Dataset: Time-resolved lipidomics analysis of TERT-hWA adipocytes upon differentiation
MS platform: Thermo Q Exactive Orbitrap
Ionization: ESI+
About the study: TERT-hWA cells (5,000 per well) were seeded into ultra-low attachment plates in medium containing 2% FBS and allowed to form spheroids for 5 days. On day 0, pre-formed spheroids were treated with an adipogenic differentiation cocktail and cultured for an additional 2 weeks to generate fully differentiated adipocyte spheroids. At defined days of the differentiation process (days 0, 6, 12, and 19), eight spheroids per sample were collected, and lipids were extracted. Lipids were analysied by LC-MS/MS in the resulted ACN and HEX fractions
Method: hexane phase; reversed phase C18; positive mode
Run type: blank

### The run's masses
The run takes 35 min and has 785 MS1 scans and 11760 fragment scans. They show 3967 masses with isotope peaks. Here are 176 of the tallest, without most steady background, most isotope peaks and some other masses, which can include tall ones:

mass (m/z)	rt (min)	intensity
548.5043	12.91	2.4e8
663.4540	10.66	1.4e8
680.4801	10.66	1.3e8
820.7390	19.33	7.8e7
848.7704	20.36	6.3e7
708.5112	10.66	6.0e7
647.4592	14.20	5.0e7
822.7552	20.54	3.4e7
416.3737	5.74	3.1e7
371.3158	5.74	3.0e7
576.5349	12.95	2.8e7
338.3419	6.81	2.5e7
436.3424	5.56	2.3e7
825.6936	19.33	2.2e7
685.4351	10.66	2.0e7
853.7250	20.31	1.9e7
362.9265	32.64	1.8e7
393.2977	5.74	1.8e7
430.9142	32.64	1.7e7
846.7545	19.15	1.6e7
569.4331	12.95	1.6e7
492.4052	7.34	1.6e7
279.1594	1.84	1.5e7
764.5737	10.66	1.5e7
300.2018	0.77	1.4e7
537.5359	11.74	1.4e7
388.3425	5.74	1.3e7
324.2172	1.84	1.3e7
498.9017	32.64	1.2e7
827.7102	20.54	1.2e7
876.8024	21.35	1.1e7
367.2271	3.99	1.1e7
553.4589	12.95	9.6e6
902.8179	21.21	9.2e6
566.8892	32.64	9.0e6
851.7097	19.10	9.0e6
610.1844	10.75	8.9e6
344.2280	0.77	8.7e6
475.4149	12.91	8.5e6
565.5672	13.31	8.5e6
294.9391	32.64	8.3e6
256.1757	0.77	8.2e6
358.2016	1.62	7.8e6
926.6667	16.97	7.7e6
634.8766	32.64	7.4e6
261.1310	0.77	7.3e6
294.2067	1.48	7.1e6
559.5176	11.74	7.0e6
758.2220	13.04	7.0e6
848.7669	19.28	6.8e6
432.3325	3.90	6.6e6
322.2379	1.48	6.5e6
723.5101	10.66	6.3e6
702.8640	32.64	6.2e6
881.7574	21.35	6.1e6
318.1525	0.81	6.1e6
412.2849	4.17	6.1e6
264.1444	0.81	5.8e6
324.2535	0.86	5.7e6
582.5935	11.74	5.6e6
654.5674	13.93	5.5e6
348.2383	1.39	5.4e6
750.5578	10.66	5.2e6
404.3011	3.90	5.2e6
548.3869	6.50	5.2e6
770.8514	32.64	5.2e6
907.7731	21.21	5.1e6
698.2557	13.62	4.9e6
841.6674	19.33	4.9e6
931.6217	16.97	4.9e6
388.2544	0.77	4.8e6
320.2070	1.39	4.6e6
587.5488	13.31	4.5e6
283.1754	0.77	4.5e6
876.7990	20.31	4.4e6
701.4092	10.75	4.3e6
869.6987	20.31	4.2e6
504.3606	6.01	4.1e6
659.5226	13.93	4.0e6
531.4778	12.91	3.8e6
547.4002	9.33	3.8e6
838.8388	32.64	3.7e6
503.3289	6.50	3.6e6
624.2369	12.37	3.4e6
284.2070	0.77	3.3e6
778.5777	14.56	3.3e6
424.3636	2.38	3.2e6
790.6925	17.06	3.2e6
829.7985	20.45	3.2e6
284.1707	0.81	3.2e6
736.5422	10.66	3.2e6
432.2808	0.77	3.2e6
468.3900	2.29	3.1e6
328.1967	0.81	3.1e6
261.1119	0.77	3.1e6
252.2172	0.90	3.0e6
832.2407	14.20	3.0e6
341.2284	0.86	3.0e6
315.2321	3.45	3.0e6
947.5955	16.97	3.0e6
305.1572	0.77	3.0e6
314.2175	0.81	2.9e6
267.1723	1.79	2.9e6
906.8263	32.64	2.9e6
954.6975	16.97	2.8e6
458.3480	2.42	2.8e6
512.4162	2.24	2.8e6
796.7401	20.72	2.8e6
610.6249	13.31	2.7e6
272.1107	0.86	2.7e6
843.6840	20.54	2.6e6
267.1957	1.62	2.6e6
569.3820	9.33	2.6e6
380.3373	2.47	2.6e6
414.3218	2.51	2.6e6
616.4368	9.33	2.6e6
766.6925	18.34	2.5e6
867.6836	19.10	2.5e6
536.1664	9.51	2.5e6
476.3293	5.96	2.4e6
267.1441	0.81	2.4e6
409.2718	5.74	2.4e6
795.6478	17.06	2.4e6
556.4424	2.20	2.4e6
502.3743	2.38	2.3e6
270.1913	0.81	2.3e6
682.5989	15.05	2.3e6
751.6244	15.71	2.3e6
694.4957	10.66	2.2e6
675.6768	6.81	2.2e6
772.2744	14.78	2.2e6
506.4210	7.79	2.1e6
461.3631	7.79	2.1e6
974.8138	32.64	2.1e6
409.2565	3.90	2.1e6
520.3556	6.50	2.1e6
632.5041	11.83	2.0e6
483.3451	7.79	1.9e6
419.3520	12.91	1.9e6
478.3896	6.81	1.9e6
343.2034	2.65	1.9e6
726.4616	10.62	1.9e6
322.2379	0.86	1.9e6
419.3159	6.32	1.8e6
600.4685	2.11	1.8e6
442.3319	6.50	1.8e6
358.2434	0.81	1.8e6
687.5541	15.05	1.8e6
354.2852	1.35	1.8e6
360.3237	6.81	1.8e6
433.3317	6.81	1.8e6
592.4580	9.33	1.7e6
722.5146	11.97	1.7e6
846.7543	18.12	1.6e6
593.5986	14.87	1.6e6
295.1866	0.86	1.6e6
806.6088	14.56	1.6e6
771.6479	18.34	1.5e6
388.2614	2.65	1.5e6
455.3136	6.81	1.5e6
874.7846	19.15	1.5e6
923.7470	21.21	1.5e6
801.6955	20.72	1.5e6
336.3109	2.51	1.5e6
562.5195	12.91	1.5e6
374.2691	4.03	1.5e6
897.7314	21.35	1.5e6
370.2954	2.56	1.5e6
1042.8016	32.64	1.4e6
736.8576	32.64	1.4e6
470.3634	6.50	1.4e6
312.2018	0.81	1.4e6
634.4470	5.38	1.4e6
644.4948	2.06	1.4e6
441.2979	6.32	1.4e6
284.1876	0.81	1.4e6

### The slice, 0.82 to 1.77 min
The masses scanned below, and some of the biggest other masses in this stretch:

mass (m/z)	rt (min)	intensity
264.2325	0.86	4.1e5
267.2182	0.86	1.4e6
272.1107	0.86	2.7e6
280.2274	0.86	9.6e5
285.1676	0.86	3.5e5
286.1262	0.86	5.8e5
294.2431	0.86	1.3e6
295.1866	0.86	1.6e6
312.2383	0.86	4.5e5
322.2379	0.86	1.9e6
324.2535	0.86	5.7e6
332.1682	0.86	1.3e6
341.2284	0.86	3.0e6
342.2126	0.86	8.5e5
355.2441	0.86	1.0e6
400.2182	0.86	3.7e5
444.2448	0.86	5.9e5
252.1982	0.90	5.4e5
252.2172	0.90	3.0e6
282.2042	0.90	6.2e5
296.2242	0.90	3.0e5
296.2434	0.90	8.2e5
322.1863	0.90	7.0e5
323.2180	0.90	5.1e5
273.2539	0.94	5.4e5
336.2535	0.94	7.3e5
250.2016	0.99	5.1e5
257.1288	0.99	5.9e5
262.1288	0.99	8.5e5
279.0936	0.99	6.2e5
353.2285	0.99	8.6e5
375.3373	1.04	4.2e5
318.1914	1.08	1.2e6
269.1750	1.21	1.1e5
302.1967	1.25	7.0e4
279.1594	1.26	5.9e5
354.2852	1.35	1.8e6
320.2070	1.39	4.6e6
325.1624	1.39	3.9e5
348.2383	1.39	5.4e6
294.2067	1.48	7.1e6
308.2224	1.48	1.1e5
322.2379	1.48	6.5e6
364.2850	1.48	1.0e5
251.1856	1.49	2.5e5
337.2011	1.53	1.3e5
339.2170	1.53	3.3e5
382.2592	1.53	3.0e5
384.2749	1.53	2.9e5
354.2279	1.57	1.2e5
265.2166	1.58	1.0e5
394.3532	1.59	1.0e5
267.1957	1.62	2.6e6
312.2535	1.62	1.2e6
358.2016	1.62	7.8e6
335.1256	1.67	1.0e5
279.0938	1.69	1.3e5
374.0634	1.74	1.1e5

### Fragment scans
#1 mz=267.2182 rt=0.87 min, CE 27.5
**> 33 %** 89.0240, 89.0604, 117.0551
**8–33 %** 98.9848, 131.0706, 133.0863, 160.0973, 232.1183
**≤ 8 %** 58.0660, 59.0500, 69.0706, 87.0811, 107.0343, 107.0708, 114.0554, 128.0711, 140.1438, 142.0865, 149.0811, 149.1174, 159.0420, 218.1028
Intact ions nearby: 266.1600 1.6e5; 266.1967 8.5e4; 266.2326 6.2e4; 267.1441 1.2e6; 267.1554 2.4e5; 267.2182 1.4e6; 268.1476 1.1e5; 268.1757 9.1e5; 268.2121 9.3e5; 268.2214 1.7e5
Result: Low-mass fragments fit 149.1174 C7H17O3+. The spectrum may be mixed.

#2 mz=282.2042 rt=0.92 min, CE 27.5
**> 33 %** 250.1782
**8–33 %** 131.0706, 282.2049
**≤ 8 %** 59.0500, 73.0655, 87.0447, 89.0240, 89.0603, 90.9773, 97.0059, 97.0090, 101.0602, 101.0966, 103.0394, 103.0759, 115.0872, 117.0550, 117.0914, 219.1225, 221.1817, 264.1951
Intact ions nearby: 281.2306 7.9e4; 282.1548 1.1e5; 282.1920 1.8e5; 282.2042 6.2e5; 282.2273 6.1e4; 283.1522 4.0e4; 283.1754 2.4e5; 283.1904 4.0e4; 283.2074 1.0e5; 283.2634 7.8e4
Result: Mass differences fit CH4O to 250.1782. Low-mass fragments fit 131.0706 C6H11O3+, 117.0550 C5H9O3+, 89.0240 C3H5O3+, 87.0447 C4H7O2+. Ranked ion formulas (unconfirmed): C14H29NNaO3+, score 0.20.

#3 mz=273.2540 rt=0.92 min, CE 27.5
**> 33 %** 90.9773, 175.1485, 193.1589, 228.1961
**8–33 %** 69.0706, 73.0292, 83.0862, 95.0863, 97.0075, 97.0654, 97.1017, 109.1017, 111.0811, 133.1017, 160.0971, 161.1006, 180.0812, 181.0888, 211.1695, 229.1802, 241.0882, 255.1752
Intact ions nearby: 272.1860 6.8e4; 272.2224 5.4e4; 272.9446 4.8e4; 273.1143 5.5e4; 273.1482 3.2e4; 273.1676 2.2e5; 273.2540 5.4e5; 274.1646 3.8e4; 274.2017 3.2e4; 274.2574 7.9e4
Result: Tentative composition C15H33N2O2+. This spectrum alone may not be enough to confirm it.

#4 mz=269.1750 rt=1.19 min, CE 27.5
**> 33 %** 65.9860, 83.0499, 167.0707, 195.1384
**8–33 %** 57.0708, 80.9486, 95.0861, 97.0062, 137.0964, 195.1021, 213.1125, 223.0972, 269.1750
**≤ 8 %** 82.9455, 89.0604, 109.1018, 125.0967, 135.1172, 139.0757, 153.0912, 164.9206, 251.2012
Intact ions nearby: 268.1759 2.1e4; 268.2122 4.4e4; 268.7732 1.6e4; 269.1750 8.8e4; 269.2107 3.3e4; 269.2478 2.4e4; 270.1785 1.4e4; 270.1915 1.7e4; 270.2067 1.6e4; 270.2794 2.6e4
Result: Ion formula C15H25O4+; adduct and structure open.
Peak assignments:
- m/z 269.1750 C15H25O4+ precursor
- m/z 213.1125 C11H17O4+ loss of C4H8
- m/z 195.1384 C12H19O2+ loss of C3H6O2
- m/z 195.1021 C11H15O3+ loss of C4H10O
- m/z 167.0707 C9H11O3+
- m/z 153.0912 C9H13O2+
- m/z 139.0757 C8H11O2+
- m/z 137.0964 C9H13O+
- m/z 135.1172 C10H15+
- m/z 125.0967 C8H13O+
- m/z 109.1018 C8H13+
- m/z 95.0861 C7H11+
- m/z 83.0499 C5H7O+
- m/z 57.0708 C4H9+

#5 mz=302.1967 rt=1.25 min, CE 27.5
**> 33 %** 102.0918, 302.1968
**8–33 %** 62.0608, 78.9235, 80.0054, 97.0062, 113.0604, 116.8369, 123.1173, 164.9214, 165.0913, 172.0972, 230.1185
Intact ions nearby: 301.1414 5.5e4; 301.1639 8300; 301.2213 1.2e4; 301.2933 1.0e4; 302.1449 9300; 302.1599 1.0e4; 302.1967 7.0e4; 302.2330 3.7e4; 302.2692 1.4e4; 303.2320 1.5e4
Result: Tentative composition C15H28NO5+. The spectrum may be mixed.
Possible structures for C15H27NO5 [M+H]+ (probability):
- CC1(C)CC(OC(=O)CCC(=O)O)CC(C)(C)N1CCO 0.13
- CCON1C(C)(C)CC(OC(=O)CCC(=O)O)CC1(C)C 0.03
- other 0.84
Peak assignments:
- m/z 302.1968 C15H28NO5+ precursor
- m/z 172.0972 C8H14NO3+
- m/z 165.0913 C10H13O2+
- m/z 123.1173 C9H15+
- m/z 113.0604 C6H9O2+
- m/z 102.0918 C5H12NO+
- m/z 62.0608 C2H8NO+

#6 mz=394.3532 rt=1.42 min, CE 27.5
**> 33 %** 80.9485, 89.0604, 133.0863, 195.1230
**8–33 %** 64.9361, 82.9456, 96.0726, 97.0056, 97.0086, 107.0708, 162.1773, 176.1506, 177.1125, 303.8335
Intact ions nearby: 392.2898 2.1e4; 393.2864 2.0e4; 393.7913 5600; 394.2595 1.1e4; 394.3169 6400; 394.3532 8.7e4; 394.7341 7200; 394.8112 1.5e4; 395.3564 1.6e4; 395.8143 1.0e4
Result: Likely formula C21H44O5 ([M+NH4]+, ion C21H48NO5+).
Possible structures for C21H44O5 [M+NH4]+ (probability):
- 2-[2-[2-(2-tridecoxyethoxy)ethoxy]ethoxy]ethanol, CCCCCCCCCCCCCOCCOCCOCCOCCO 0.23
- CCCCCCCCCCCC(C)OCCOCCOCCOCCO (in silico) 0.04
- other 0.73
Peak assignments:
- m/z 195.1230 C8H19O5+
- m/z 107.0708 C4H11O3+

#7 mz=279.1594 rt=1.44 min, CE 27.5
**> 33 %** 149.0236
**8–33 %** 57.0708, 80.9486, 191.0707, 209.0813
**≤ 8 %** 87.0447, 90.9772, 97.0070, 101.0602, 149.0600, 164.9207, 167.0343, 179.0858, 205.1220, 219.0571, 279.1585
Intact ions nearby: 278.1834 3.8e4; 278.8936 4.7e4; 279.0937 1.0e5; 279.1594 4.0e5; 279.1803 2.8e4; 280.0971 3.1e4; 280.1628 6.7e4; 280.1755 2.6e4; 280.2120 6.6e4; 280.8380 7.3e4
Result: Likely formula C16H22O4 ([M+H]+, ion C16H23O4+).
Possible structures for C16H22O4 [M+H]+ (probability):
- 2-O-pentan-2-yl 1-O-propyl benzene-1,2-dicarboxylate, CCCOC(=O)c1ccccc1C(=O)OC(C)CCC 0.06
- Dibutyl phthalate, CCCCOC(=O)c1ccccc1C(=O)OCCCC 0.04
- Diisobutyl phthalate, CC(C)COC(=O)c1ccccc1C(=O)OCC(C)C 0.03
- other 0.87
Peak assignments:
- m/z 279.1585 C16H23O4+ precursor
- m/z 209.0813 C11H13O4+ loss of C5H10
- m/z 191.0707 C11H11O3+ loss of C5H12O
- m/z 167.0343 C8H7O4+
- m/z 149.0236 C8H5O3+
- m/z 57.0708 C4H9+

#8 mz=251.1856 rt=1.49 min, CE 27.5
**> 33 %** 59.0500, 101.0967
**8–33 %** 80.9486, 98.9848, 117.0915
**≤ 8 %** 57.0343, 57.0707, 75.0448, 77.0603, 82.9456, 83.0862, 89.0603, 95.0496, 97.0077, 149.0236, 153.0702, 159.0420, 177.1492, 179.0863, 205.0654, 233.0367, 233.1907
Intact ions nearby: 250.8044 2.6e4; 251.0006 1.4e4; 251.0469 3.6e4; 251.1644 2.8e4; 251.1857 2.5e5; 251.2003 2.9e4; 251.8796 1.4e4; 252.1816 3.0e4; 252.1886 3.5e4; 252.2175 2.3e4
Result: Likely formula C12H26O5 ([M+H]+, ion C12H27O5+).
Possible structures for C12H26O5 [M+H]+ (probability):
- Tetrapropylene glycol, CC(O)COC(C)COC(C)COC(C)CO 0.31
- 1-[2-[2-(2-hydroxypropoxy)propoxy]propoxy]propan-2-ol, CC(O)COCC(C)OCC(C)OCC(C)O 0.06
- 3-[3-[3-(3-hydroxypropoxy)propoxy]propoxy]propan-1-ol, OCCCOCCCOCCCOCCCO 0.05
- CC(O)COC(C)COCC(C)OCC(C)O 0.03
- other 0.55
Peak assignments:
- m/z 117.0915 C6H13O2+
- m/z 101.0967 C6H13O+
- m/z 95.0496 C6H7O+
- m/z 89.0603 C4H9O2+
- m/z 83.0862 C6H11+
- m/z 59.0500 C3H7O+
- m/z 57.0707 C4H9+
- m/z 57.0343 C3H5O+

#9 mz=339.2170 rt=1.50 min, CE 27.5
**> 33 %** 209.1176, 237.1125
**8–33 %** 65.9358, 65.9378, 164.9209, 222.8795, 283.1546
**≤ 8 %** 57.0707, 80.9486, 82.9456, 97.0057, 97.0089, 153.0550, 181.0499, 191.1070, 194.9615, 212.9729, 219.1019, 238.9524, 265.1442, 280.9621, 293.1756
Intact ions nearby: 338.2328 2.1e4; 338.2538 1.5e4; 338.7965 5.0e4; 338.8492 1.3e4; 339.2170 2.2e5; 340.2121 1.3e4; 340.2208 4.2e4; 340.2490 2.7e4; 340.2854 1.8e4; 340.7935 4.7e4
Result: Likely formula C19H30O5 ([M+H]+, ion C19H31O5+).
Peak assignments:
- m/z 293.1756 C17H25O4+ loss of C2H6O
- m/z 283.1546 C15H23O5+ loss of C4H8
- m/z 237.1125 C13H17O4+
- m/z 209.1176 C12H17O3+
- m/z 181.0499 C9H9O4+

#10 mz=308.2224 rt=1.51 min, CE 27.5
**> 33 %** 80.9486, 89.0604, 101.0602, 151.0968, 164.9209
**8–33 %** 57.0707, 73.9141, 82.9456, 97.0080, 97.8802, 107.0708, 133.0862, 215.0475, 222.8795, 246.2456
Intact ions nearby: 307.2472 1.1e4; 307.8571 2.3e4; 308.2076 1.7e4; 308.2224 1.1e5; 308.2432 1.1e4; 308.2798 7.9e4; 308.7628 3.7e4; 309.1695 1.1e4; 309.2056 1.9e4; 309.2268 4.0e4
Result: Tentative composition C18H30NO3+. Another ion of the same compound would help confirm this. Some main peaks are unassigned, so the spectrum may be mixed. The spectrum may be mixed.

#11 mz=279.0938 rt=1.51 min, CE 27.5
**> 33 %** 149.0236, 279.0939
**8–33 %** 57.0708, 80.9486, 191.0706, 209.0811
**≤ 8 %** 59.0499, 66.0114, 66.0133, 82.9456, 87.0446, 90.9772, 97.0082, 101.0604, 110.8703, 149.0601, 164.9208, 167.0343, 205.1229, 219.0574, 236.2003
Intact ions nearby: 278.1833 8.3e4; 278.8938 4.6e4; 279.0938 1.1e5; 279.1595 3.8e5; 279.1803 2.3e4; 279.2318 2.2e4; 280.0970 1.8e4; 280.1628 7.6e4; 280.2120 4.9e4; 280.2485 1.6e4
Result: Tentative composition C18H16OP+. Some main peaks are unassigned, so the spectrum may be mixed. The spectrum may be mixed.

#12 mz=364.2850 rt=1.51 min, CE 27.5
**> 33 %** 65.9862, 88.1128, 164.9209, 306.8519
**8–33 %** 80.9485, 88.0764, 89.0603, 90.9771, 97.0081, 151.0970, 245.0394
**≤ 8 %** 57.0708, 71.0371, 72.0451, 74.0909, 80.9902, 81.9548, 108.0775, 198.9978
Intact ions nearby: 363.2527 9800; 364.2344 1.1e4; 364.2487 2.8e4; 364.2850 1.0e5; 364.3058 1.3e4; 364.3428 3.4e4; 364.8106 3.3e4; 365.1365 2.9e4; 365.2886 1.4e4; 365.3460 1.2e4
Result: Ion formula C22H38NO3+; adduct and structure open. Some main peaks are unassigned, so the spectrum may be mixed.

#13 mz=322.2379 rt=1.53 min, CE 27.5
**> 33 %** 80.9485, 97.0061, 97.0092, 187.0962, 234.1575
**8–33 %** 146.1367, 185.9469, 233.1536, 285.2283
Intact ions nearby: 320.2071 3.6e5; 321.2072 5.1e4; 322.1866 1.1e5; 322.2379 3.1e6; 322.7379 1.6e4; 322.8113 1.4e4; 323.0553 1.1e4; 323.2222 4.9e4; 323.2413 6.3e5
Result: Tentative composition C19H32NO3+. A better scan would help confirm this. Some main peaks are unassigned, so the spectrum may be mixed.

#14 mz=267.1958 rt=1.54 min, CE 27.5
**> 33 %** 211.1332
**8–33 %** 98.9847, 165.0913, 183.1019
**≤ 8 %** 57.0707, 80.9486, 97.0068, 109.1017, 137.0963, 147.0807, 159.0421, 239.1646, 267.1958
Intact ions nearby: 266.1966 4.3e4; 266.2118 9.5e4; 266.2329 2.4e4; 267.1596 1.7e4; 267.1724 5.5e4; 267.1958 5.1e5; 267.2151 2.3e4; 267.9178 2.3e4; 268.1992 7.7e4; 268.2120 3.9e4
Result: Likely formula C16H26O3 ([M+H]+, ion C16H27O3+).
Peak assignments:
- m/z 267.1958 C16H27O3+ precursor
- m/z 211.1332 C12H19O3+ loss of C4H8
- m/z 183.1019 C10H15O3+ loss of C6H12
- m/z 165.0913 C10H13O2+
- m/z 137.0963 C9H13O+
- m/z 57.0707 C4H9+

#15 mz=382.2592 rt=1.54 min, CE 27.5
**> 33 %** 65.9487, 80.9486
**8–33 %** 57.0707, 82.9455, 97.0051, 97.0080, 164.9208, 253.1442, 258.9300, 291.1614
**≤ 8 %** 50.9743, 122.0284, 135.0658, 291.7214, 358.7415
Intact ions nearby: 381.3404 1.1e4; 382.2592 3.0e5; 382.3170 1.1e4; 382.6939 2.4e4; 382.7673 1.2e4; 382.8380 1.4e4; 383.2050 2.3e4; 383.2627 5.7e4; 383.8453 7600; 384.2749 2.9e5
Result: Tentative composition C21H36NO5+. A better scan would help confirm this. Some main peaks are unassigned, so the spectrum may be mixed.

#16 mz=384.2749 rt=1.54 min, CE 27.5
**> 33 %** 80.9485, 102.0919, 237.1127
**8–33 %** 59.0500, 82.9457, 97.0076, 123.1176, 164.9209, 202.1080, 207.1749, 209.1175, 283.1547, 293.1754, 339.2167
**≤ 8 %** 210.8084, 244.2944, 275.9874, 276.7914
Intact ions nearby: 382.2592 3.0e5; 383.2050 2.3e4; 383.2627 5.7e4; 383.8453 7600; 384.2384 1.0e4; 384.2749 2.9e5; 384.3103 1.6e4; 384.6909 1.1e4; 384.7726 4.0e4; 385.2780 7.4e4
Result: Mass differences fit C2H7N to 339.2167. Low-mass fragments fit 123.1176 C9H15+, 102.0919 C5H12NO+.

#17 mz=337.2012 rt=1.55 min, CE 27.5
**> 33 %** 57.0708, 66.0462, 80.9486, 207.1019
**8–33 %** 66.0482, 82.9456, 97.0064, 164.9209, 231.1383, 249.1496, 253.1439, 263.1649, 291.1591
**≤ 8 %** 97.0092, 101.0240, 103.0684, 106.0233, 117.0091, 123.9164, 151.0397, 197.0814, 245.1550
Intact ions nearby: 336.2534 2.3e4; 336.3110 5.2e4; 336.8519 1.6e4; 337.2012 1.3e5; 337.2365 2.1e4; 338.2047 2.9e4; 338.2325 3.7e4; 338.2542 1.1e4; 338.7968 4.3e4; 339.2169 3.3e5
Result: Tentative composition C19H29O5+.
Peak assignments:
- m/z 291.1591 C17H23O4+ loss of C2H6O
- m/z 263.1649 C16H23O3+ loss of C3H6O2
- m/z 253.1439 C14H21O4+ loss of C5H8O
- m/z 249.1496 C15H21O3+ loss of C4H8O2
- m/z 245.1550 C16H21O2+ loss of C3H8O3
- m/z 231.1383 C15H19O2+
- m/z 207.1019 C12H15O3+
- m/z 197.0814 C10H13O4+
- m/z 151.0397 C8H7O3+
- m/z 101.0240 C4H5O3+
- m/z 57.0708 C4H9+

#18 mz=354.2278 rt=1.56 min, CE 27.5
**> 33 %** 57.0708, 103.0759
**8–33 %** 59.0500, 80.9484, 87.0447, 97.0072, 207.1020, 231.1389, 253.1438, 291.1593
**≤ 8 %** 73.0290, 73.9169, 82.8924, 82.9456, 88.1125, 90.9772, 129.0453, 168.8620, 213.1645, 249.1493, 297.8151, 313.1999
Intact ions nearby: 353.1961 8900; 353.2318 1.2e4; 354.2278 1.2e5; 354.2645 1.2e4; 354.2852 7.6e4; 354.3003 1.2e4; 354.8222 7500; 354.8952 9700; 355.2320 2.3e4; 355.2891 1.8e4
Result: Tentative composition C19H32NO5+.
Peak assignments:
- m/z 291.1593 C17H23O4+
- m/z 253.1438 C14H21O4+
- m/z 249.1493 C15H21O3+
- m/z 213.1645 C16H21+
- m/z 207.1020 C12H15O3+
- m/z 103.0759 C5H11O2+
- m/z 87.0447 C4H7O2+
- m/z 73.0290 C3H5O2+
- m/z 59.0500 C3H7O+
- m/z 57.0708 C4H9+

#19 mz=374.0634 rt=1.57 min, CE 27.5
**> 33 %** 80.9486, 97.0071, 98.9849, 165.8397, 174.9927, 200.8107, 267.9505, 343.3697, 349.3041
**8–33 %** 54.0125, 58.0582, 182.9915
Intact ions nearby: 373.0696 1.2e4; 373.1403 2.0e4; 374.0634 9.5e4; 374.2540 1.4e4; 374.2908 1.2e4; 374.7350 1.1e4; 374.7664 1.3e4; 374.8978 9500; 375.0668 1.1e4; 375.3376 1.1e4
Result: Likely inorganic or metal-containing ion. A better scan would help confirm this.

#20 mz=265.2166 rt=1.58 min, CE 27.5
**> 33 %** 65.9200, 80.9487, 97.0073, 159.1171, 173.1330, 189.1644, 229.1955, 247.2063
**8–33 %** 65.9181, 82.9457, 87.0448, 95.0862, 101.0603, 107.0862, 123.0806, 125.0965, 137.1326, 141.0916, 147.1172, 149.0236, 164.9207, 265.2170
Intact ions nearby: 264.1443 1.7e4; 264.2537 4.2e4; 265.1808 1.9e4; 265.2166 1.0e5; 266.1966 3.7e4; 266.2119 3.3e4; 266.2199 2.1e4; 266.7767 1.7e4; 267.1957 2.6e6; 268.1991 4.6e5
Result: Ion formula C17H29O2+; adduct and structure open.
Peak assignments:
- m/z 265.2170 C17H29O2+ precursor
- m/z 247.2063 C17H27O+ loss of H2O
- m/z 229.1955 C17H25+ loss of 2 H2O
- m/z 189.1644 C14H21+ loss of C3H8O2
- m/z 147.1172 C11H15+
- m/z 141.0916 C8H13O2+
- m/z 137.1326 C10H17+
- m/z 125.0965 C8H13O+
- m/z 123.0806 C8H11O+
- m/z 107.0862 C8H11+
- m/z 101.0603 C5H9O2+
- m/z 95.0862 C7H11+
- m/z 87.0448 C4H7O2+

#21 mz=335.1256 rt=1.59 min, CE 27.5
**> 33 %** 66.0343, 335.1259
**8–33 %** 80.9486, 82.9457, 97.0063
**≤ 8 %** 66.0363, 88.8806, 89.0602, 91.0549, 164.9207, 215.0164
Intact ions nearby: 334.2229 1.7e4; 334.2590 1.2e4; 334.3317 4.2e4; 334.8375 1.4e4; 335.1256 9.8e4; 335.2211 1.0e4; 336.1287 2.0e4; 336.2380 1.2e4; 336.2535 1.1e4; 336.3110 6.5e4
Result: Tentative composition C19H20NaO4+. Another ion of the same compound would help confirm this.

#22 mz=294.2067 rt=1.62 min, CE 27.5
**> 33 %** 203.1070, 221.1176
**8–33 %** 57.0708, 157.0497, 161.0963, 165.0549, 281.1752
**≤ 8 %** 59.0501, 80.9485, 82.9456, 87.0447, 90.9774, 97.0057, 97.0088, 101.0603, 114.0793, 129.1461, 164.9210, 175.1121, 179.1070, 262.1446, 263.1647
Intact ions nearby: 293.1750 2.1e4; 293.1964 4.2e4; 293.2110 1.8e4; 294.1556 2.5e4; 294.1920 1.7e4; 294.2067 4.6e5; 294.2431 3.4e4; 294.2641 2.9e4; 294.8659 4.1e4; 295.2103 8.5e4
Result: Ion formula C17H28NO3+; adduct and structure open.
Peak assignments:
- m/z 221.1176 C13H17O3+ loss of C4H11N
- m/z 175.1121 C12H15O+
- m/z 165.0549 C9H9O3+
- m/z 161.0963 C11H13O+
- m/z 101.0603 C5H9O2+
- m/z 57.0708 C4H9+

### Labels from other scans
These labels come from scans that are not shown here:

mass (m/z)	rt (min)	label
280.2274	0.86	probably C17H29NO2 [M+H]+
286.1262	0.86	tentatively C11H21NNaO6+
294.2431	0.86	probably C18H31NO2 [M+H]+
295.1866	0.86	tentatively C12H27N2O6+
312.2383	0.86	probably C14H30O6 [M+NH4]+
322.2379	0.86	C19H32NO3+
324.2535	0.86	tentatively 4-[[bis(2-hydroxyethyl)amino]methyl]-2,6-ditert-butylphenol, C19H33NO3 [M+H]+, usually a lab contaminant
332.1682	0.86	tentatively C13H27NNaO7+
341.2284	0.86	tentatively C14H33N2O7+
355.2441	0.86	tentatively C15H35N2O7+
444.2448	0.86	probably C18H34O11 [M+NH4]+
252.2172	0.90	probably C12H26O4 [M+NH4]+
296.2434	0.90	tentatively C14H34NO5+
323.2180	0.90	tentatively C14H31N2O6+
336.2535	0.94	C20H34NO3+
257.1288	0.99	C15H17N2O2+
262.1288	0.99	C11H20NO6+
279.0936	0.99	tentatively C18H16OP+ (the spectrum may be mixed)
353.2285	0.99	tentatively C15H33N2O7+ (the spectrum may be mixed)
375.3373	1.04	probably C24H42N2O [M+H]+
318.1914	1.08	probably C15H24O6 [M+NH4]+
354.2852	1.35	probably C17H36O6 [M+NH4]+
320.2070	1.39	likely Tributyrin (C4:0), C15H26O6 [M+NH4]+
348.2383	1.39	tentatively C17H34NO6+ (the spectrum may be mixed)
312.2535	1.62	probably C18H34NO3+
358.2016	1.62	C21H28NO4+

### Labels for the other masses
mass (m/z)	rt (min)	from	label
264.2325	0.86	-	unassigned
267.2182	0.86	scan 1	unassigned
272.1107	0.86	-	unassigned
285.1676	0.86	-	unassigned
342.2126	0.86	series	likely a PEG-type polymer or detergent, one of a series with steps of C2H4O
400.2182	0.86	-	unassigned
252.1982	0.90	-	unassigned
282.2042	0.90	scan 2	unassigned
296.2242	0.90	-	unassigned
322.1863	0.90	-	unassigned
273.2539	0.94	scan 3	tentatively C15H33N2O2+
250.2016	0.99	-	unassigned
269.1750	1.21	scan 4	C15H25O4+
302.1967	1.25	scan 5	tentatively C15H28NO5+ (the spectrum may be mixed)
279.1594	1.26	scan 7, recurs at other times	probably C16H22O4 [M+H]+ (perhaps background, or a peak's tail)
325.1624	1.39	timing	probably [M+Na]+ of the molecule that gives 320.2070 (likely Tributyrin (C4:0))
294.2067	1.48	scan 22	C17H28NO3+
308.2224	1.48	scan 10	tentatively C18H30NO3+ (the spectrum may be mixed)
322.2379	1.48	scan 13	tentatively C19H32NO3+ (the spectrum may be mixed)
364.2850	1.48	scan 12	probably C22H38NO3+ (the spectrum may be mixed)
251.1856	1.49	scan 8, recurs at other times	probably C12H26O5 [M+H]+ (perhaps background, or a peak's tail)
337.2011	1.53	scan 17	tentatively C19H29O5+
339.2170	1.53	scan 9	probably C19H30O5 [M+H]+
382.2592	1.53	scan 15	tentatively C21H36NO5+ (the spectrum may be mixed)
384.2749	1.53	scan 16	unassigned
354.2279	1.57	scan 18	tentatively C19H32NO5+
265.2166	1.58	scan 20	C17H29O2+
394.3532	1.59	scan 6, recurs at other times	probably C21H44O5 [M+NH4]+ (perhaps background, or a peak's tail)
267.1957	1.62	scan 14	probably C16H26O3 [M+H]+
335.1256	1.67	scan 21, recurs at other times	tentatively C19H20NaO4+ (perhaps background, or a peak's tail)
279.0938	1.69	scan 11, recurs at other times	tentatively C18H16OP+ (the spectrum may be mixed) (perhaps background, or a peak's tail)
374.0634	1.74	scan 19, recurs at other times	probably an inorganic or metal-containing ion (perhaps background, or a peak's tail)

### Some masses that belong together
- At 1.39 min, 2 masses probably come from one molecule, likely Tributyrin (C4:0) (C15H26O6): 320.2070 [M+NH4]+ and 325.1624 [M+Na]+.